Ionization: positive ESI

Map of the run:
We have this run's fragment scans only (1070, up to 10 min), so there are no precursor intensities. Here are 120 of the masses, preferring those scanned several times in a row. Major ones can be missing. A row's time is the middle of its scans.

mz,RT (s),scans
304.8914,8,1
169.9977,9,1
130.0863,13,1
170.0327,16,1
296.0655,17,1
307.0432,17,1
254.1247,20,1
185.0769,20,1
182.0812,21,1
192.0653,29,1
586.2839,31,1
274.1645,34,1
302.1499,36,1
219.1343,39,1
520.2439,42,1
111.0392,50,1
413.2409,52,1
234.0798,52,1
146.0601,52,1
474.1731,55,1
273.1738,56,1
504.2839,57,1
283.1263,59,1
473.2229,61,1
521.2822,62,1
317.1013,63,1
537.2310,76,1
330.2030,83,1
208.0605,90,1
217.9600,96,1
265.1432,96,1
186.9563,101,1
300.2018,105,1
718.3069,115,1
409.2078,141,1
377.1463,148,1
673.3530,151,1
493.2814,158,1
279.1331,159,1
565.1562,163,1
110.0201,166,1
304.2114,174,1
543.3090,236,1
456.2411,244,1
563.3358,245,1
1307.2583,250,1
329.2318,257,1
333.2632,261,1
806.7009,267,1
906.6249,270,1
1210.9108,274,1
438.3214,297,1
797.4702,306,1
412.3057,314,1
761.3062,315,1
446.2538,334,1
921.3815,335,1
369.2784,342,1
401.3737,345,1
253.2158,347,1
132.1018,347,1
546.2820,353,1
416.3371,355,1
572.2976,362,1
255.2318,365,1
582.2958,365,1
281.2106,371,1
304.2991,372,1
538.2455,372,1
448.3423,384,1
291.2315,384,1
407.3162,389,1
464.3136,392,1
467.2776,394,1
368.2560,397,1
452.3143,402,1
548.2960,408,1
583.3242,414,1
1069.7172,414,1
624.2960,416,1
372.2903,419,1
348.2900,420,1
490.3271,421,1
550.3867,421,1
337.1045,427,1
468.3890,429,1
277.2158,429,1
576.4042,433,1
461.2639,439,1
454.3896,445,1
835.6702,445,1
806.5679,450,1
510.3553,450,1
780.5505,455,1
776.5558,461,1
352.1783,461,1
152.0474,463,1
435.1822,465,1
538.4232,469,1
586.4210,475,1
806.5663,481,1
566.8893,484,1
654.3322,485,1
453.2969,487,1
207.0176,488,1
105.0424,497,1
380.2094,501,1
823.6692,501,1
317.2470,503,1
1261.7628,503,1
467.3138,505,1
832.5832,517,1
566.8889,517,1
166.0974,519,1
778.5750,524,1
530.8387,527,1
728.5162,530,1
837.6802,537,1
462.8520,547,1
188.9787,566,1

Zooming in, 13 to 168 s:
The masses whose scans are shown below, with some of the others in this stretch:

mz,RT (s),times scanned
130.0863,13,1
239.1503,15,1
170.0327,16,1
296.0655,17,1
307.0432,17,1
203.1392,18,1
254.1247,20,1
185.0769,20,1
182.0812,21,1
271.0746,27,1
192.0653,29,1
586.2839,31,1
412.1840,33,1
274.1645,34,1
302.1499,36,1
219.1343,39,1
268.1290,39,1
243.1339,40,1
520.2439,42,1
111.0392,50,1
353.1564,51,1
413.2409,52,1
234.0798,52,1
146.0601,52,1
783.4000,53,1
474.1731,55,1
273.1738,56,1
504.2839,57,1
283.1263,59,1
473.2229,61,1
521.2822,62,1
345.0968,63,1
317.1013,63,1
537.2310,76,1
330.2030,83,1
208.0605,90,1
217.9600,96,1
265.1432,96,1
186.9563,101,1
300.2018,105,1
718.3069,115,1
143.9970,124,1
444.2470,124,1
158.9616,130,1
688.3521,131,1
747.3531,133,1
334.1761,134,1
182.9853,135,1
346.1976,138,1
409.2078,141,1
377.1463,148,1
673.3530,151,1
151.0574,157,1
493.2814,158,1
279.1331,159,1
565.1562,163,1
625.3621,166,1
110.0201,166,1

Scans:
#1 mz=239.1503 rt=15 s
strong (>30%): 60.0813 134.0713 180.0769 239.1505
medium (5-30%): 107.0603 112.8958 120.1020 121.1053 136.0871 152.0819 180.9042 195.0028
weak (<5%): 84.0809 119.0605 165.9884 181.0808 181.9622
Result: Composition C11H19N4O2+; not identified further. Likely class: Carboxylic acids and derivatives.
Peak assignments:
  60.0813 C3H10N+
  107.0603 C6H7N2+
  119.0605 C7H7N2+
  120.1020 C5H14NO2+
  134.0713 C7H8N3+
  136.0871 C7H10N3+
  152.0819 C7H10N3O+ (C4H9NO lost)
  180.0769 C8H10N3O2+ (C3H9N lost)
  239.1505 C11H19N4O2+ (precursor)

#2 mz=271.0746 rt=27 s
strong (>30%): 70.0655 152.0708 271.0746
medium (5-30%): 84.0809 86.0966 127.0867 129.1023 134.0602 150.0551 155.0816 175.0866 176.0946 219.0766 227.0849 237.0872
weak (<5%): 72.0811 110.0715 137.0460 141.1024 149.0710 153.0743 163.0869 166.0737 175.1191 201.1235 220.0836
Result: Tentative composition C11H15N2O4S+.
Candidates for C11H14N2O4S [M+H]+, with the chance of each:
  Cc1ncc(CO)c(C2NC(C(=O)O)CS2)c1O 35%
  Cc1ncc(CO)c(C=NC(CS)C(=O)O)c1O (in silico) 5%
  none of these 60%
Peak assignments:
  70.0655 C4H8N+
  72.0811 C4H10N+
  84.0809 C5H10N+
  86.0966 C5H12N+
  127.0867 C6H11N2O+
  134.0602 C8H8NO+
  149.0710 C8H9N2O+
  150.0551 C8H8NO2+
  152.0708 C8H10NO2+
  155.0816 C7H11N2O2+
  163.0869 C9H11N2O+
  175.0866 C10H11N2O+ (CH4O3S lost)
  176.0946 C10H12N2O+•
  219.0766 C11H11N2O3+
  227.0849 C10H15N2O2S+ (CO2 lost)
  237.0872 C11H13N2O4+ (H2S lost)
  271.0746 C11H15N2O4S+ (precursor)

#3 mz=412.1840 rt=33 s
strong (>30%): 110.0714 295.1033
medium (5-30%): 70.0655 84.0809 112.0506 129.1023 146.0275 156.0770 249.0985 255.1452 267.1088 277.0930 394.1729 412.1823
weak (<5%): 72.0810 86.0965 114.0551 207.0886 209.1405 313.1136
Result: Best formula C20H24F3N3O3 as [M+H]+; not identified further.
Peak assignments:
  70.0655 C4H8N+
  72.0810 C4H10N+
  84.0809 C5H10N+
  86.0965 C5H12N+
  110.0714 C5H8N3+
  112.0506 C4H6N3O+
  114.0551 C5H8NO2+
  129.1023 C6H13N2O+
  156.0770 C6H10N3O2+
  249.0985 C11H14F3NO2+•
  295.1033 C18H13F2N2+
  394.1729 C20H23F3N3O2+ (H2O lost)
  412.1823 C20H25F3N3O3+ (precursor)

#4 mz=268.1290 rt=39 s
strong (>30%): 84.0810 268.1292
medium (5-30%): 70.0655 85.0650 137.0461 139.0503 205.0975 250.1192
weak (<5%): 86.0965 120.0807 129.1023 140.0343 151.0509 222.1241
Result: Ion C12H18N3O4+, likely [M+H]+ of C12H17N3O4; structure open.
Candidates for C12H17N3O4 [M+H]+, with the chance of each:
  NCCCCC(NC(=O)c1ccc[nH]c1=O)C(=O)O (in silico) 18%
  NCCCCC(NC(=O)c1ncccc1O)C(=O)O (in silico) 4%
  none of these 78%
Peak assignments:
  70.0655 C4H8N+
  84.0810 C5H10N+
  85.0650 C5H9O+
  86.0965 C5H12N+
  120.0807 C8H10N+
  129.1023 C6H13N2O+
  139.0503 C6H7N2O2+
  151.0509 C7H7N2O2+
  205.0975 C11H13N2O2+ (CH5NO2 lost)
  250.1192 C12H16N3O3+ (H2O lost)
  268.1292 C12H18N3O4+ (precursor)

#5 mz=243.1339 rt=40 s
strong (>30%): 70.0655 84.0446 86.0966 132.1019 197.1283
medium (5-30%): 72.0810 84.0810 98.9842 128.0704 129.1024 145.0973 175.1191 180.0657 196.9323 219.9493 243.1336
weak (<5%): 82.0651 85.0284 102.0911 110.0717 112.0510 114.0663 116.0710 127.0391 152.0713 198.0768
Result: Composition C11H19N2O4+; not identified further.
Peak assignments:
  70.0655 C4H8N+
  72.0810 C4H10N+
  82.0651 C5H8N+
  84.0446 C4H6NO+
  84.0810 C5H10N+
  86.0966 C5H12N+
  127.0391 C6H7O3+
  128.0704 C6H10NO2+
  129.1024 C6H13N2O+
  132.1019 C6H14NO2+
  145.0973 C6H13N2O2+ (C5H6O2 lost)
  152.0713 C8H10NO2+ (C3H9NO2 lost)
  180.0657 C9H10NO3+
  197.1283 C10H17N2O2+ (CH2O2 lost)
  243.1336 C11H19N2O4+ (precursor)

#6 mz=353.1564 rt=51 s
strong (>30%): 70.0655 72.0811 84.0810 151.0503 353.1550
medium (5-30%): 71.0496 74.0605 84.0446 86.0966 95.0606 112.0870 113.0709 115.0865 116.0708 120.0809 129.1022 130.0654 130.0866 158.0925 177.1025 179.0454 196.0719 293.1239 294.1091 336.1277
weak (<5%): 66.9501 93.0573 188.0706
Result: Tentative formulas, best first: C14H21N6O5+ 0.51. If right, neutral C14H20N6O5, [M+H]+. Under C14H21N6O5+: assigned ions: 294.1091 C13H16N3O5+, 293.1239 C13H17N4O4+, 196.0719 C8H10N3O3+, 188.0706 C11H10NO2+, 179.0454 C8H7N2O3+, 177.1025 C10H13N2O+, 158.0925 C6H12N3O2+, 151.0503 C7H7N2O2+, 130.0866 C6H12NO2+, 130.0654 C9H8N+, 129.1022 C6H13N2O+, 120.0809 C8H10N+, 116.0708 C5H10NO2+, 115.0865 C5H11N2O+, 113.0709 C5H9N2O+, 112.0870 C5H10N3+, 95.0606 C5H7N2+, 86.0966 C5H12N+, 84.0810 C5H10N+, 84.0446 C4H6NO+, 74.0605 C3H8NO+, 72.0811 C4H10N+, 71.0496 C4H7O+, 70.0655 C4H8N+. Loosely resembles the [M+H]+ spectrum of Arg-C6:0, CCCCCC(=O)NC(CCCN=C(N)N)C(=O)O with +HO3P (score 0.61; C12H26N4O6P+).

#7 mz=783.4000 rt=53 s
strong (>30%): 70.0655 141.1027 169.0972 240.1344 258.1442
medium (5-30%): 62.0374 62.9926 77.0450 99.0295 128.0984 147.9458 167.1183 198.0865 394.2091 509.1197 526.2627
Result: By mass alone: 167.1183 C9H15N2O+, 141.1027 C7H13N2O+, 70.0655 C4H8N+. Possible markers: 70.0655 (proline immonium).

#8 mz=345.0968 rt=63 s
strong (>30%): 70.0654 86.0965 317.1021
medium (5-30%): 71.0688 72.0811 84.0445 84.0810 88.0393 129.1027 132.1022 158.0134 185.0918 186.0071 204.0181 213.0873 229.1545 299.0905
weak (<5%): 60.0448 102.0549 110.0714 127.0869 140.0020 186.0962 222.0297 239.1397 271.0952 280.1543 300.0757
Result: Precursor loses CO to 317.1021, CH2O2 to 299.0905. By mass alone: 132.1022 C6H14NO2+, 129.1027 C6H13N2O+, 88.0393 C3H6NO2+, 86.0965 C5H12N+, 84.0810 C5H10N+, 84.0445 C4H6NO+, 72.0811 C4H10N+, 70.0654 C4H8N+. Possible markers: 86.0965 (leucine or isoleucine immonium), 84.0810 (lysine or pipecolate immonium), 70.0654 (proline immonium).

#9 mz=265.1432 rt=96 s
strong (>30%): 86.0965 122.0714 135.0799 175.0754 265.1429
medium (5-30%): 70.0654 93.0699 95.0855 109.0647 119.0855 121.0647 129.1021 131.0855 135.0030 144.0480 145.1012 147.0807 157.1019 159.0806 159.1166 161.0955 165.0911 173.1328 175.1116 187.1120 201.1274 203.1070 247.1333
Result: Precursor loses H2O to 247.1333, CH2O2 + H2O to 201.1274, C6H10O4 to 119.0855. By mass alone: 173.1328 C13H17+, 159.1166 C12H15+, 157.1019 C12H13+, 145.1012 C11H13+, 131.0855 C10H11+, 122.0714 C6H8N3+, 119.0855 C9H11+, 95.0855 C7H11+, 93.0699 C7H9+, 86.0965 C5H12N+, 70.0654 C4H8N+. Possible markers: 86.0965 (leucine or isoleucine immonium), 70.0654 (proline immonium).

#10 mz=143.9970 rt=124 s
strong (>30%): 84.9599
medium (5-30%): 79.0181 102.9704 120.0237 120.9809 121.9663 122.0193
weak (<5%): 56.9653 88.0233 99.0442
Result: Reads as inorganic or metal-containing ion.

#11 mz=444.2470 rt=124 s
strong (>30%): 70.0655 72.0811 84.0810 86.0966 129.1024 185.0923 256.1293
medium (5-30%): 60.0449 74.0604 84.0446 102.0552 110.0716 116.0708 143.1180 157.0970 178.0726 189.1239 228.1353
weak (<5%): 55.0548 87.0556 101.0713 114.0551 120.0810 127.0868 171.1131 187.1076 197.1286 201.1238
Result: Tentative composition C19H34N5O7+. A better scan would help confirm this.
Peak assignments:
  60.0449 C2H6NO+
  70.0655 C4H8N+
  72.0811 C4H10N+
  74.0604 C3H8NO+
  84.0446 C4H6NO+
  84.0810 C5H10N+
  86.0966 C5H12N+
  102.0552 C4H8NO2+
  110.0716 C5H8N3+
  116.0708 C5H10NO2+
  120.0810 C8H10N+
  129.1024 C6H13N2O+
  143.1180 C7H15N2O+
  157.0970 C7H13N2O2+
  178.0726 C7H8N5O+
  185.0923 C8H13N2O3+
  189.1239 C8H17N2O3+
  228.1353 C10H18N3O3+
  256.1293 C11H18N3O4+

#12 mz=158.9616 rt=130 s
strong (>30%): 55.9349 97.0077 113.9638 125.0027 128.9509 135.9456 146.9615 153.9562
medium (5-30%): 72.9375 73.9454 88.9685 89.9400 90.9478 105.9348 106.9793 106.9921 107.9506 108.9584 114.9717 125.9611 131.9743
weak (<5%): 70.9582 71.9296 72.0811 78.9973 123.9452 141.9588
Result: Reads as salt cluster ion.

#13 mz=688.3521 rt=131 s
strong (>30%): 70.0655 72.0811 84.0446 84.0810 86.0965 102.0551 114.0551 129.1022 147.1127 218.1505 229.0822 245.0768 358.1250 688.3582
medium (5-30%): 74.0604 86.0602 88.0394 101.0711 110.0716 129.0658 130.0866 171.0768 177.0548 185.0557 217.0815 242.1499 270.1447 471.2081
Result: Tentative composition C29H50N7O12+.
Peak assignments:
  70.0655 C4H8N+
  72.0811 C4H10N+
  74.0604 C3H8NO+
  84.0446 C4H6NO+
  84.0810 C5H10N+
  86.0602 C4H8NO+
  86.0965 C5H12N+
  88.0394 C3H6NO2+
  101.0711 C4H9N2O+
  102.0551 C4H8NO2+
  110.0716 C5H8N3+
  114.0551 C5H8NO2+
  129.0658 C5H9N2O2+
  129.1022 C6H13N2O+
  130.0866 C6H12NO2+
  147.1127 C6H15N2O2+
  171.0768 C7H11N2O3+
  177.0548 C10H9O3+
  185.0557 C7H9N2O4+
  217.0815 C8H13N2O5+
  218.1505 C9H20N3O3+
  229.0822 C9H13N2O5+
  242.1499 C11H20N3O3+
  245.0768 C9H13N2O6+
  270.1447 C12H20N3O4+
  471.2081 C20H31N4O9+
  688.3582 C29H50N7O12+ (precursor)

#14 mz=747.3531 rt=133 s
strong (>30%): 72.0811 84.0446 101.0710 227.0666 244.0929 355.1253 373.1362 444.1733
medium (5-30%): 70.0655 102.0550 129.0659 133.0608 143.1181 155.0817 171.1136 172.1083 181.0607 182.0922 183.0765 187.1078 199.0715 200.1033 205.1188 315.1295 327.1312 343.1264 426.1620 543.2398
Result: Ion C30H51N8O14+, likely [M+H]+ of C30H50N8O14; structure open.
Peak assignments:
  70.0655 C4H8N+
  72.0811 C4H10N+
  84.0446 C4H6NO+
  101.0710 C4H9N2O+
  102.0550 C4H8NO2+
  129.0659 C5H9N2O2+
  133.0608 C4H9N2O3+
  143.1181 C7H15N2O+
  155.0817 C7H11N2O2+
  171.1136 C8H15N2O2+
  172.1083 C7H14N3O2+
  181.0607 C8H9N2O3+
  182.0922 C8H12N3O2+
  183.0765 C8H11N2O3+
  187.1078 C8H15N2O3+
  199.0715 C8H11N2O4+
  200.1033 C8H14N3O3+
  227.0666 C9H11N2O5+
  244.0929 C9H14N3O5+

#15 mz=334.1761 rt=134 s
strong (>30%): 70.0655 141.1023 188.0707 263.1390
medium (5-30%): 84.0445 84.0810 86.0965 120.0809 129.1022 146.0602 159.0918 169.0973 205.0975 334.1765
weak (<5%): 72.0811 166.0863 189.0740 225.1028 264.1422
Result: [M+H]+ of C17H23N3O4; probably Ala-Pro-Phe, CC(N)C(=O)N1CCCC1C(=O)NC(Cc1ccccc1)C(=O)O or a near isomer.
Peak assignments:
  70.0655 C4H8N+
  72.0811 C4H10N+
  84.0445 C4H6NO+
  84.0810 C5H10N+
  86.0965 C5H12N+
  120.0809 C8H10N+
  129.1022 C6H13N2O+
  141.1023 C7H13N2O+
  146.0602 C9H8NO+
  159.0918 C10H11N2+
  166.0863 C9H12NO2+
  169.0973 C8H13N2O2+
  188.0707 C11H10NO2+
  205.0975 C11H13N2O2+
  263.1390 C14H19N2O3+ (C3H5NO lost)
  334.1765 C17H24N3O4+ (precursor)

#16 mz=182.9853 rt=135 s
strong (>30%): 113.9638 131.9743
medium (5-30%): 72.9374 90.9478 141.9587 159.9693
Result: Reads as inorganic or metal-containing ion.

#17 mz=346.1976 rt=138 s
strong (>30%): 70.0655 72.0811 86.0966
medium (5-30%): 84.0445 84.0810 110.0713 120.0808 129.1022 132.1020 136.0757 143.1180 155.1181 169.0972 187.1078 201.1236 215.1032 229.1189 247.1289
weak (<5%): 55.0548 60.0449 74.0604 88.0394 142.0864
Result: Tentative composition C15H28N3O6+.
Peak assignments:
  55.0548 C4H7+
  70.0655 C4H8N+
  72.0811 C4H10N+
  74.0604 C3H8NO+
  84.0445 C4H6NO+
  84.0810 C5H10N+
  86.0966 C5H12N+
  110.0713 C5H8N3+
  120.0808 C8H10N+
  129.1022 C6H13N2O+
  132.1020 C6H14NO2+
  136.0757 C8H10NO+
  143.1180 C7H15N2O+
  155.1181 C8H15N2O+
  169.0972 C8H13N2O2+
  187.1078 C8H15N2O3+
  201.1236 C9H17N2O3+
  215.1032 C9H15N2O4+
  229.1189 C10H17N2O4+
  247.1289 C10H19N2O5+ (C5H9NO lost)

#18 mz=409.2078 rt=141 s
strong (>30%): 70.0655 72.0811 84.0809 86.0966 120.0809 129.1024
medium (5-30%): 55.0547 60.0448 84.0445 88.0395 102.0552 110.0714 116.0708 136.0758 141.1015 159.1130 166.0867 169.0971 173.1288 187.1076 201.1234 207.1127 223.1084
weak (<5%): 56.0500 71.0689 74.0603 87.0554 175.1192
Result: Ion C19H29N4O6+, likely [M+H]+ of C19H28N4O6; structure open. A better scan would help confirm this.
Candidates for C19H28N4O6 [M+H]+, with the chance of each:
  CC(C)C(N)C(=O)NC(CO)C(=O)NC(Cc1ccccc1)C(=O)NCC(=O)O (in silico) 18%
  none of these 82%
Peak assignments:
  55.0547 C4H7+
  60.0448 C2H6NO+
  70.0655 C4H8N+
  72.0811 C4H10N+
  84.0445 C4H6NO+
  84.0809 C5H10N+
  86.0966 C5H12N+
  88.0395 C3H6NO2+
  102.0552 C4H8NO2+
  110.0714 C5H8N3+
  116.0708 C5H10NO2+
  120.0809 C8H10N+
  129.1024 C6H13N2O+
  136.0758 C8H10NO+
  141.1015 C7H13N2O+
  159.1130 C7H15N2O2+
  166.0867 C9H12NO2+
  169.0971 C8H13N2O2+
  173.1288 C8H17N2O2+
  187.1076 C8H15N2O3+
  201.1234 C9H17N2O3+
  207.1127 C11H15N2O2+
  223.1084 C11H15N2O3+

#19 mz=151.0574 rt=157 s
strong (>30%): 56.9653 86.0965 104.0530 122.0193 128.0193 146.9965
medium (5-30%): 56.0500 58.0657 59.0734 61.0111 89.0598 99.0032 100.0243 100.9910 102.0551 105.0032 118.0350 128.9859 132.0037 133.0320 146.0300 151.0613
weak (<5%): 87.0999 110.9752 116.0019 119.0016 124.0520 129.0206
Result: Unknown.

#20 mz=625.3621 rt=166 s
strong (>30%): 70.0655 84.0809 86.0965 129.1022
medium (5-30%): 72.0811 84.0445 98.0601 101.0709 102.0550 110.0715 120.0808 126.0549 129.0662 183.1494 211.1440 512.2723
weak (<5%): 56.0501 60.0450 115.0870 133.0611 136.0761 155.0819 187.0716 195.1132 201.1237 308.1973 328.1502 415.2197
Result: By mass alone: 129.1022 C6H13N2O+, 129.0662 C5H9N2O2+, 120.0808 C8H10N+, 110.0715 C5H8N3+, 102.0550 C4H8NO2+, 101.0709 C4H9N2O+, 98.0601 C5H8NO+, 86.0965 C5H12N+, 84.0809 C5H10N+, 84.0445 C4H6NO+, 72.0811 C4H10N+, 70.0655 C4H8N+. Possible markers: 86.0965 (leucine or isoleucine immonium), 84.0809 (lysine or pipecolate immonium), 70.0655 (proline immonium). Tentative formulas, best first: C31H53N4O7S+ 0.10.

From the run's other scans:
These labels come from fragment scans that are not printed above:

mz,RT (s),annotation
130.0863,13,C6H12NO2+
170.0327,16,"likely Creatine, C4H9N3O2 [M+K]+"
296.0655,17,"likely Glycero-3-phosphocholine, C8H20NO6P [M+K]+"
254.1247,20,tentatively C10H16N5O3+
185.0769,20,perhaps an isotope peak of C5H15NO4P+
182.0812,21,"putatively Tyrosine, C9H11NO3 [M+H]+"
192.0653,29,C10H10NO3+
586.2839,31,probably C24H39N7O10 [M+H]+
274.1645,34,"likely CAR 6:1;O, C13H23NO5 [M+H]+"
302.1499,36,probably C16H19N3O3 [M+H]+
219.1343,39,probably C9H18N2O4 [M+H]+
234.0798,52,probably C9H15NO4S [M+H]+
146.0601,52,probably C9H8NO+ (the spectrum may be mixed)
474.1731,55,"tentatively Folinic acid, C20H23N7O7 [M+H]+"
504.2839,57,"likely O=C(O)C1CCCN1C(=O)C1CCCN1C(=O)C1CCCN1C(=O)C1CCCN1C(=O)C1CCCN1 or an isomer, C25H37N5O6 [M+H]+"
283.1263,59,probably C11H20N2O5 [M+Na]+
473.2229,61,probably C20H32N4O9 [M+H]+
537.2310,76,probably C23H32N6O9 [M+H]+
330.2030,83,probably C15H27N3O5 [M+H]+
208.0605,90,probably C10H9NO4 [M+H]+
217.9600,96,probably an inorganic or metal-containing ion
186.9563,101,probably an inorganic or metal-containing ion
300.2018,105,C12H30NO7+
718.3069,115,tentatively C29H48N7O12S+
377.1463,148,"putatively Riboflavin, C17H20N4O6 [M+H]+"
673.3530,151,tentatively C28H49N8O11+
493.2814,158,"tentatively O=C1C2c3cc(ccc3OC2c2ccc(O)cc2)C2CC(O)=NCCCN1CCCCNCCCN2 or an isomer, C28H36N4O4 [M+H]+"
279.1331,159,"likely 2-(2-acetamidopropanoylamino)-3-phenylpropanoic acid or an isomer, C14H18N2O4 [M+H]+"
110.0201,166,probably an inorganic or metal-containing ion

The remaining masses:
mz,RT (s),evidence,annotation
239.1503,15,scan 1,C11H19N4O2+
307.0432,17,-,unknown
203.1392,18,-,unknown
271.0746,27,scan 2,tentatively C11H15N2O4S+
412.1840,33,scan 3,probably C20H24F3N3O3 [M+H]+
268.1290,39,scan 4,probably C12H17N3O4 [M+H]+
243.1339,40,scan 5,C11H19N2O4+
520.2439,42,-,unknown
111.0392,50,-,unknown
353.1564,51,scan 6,unknown
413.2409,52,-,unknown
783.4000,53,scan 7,unknown
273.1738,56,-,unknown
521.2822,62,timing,probably [2M+H]+ of the molecule that gives 283.1263 (C11H20N2O5)
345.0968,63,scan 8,unknown
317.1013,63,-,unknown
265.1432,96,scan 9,unknown
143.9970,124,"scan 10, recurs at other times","probably an inorganic or metal-containing ion (perhaps background, or a peak's tail)"
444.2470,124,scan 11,tentatively C19H34N5O7+
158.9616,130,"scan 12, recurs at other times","probably a salt cluster ion (perhaps background, or a peak's tail)"
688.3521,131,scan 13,tentatively C29H50N7O12+
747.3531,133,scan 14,probably C30H50N8O14 [M+H]+
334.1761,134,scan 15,"likely Ala-Pro-Phe or an isomer, C17H23N3O4 [M+H]+"
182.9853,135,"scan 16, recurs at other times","probably an inorganic or metal-containing ion (perhaps background, or a peak's tail)"
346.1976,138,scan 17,tentatively C15H28N3O6+
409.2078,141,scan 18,probably C19H28N4O6 [M+H]+
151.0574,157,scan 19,unknown
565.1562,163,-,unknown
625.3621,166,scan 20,unknown

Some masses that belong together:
- At 59 s, 2 masses probably come from one molecule, C11H20N2O5: 283.1263 [M+Na]+ and 521.2822 [2M+H]+.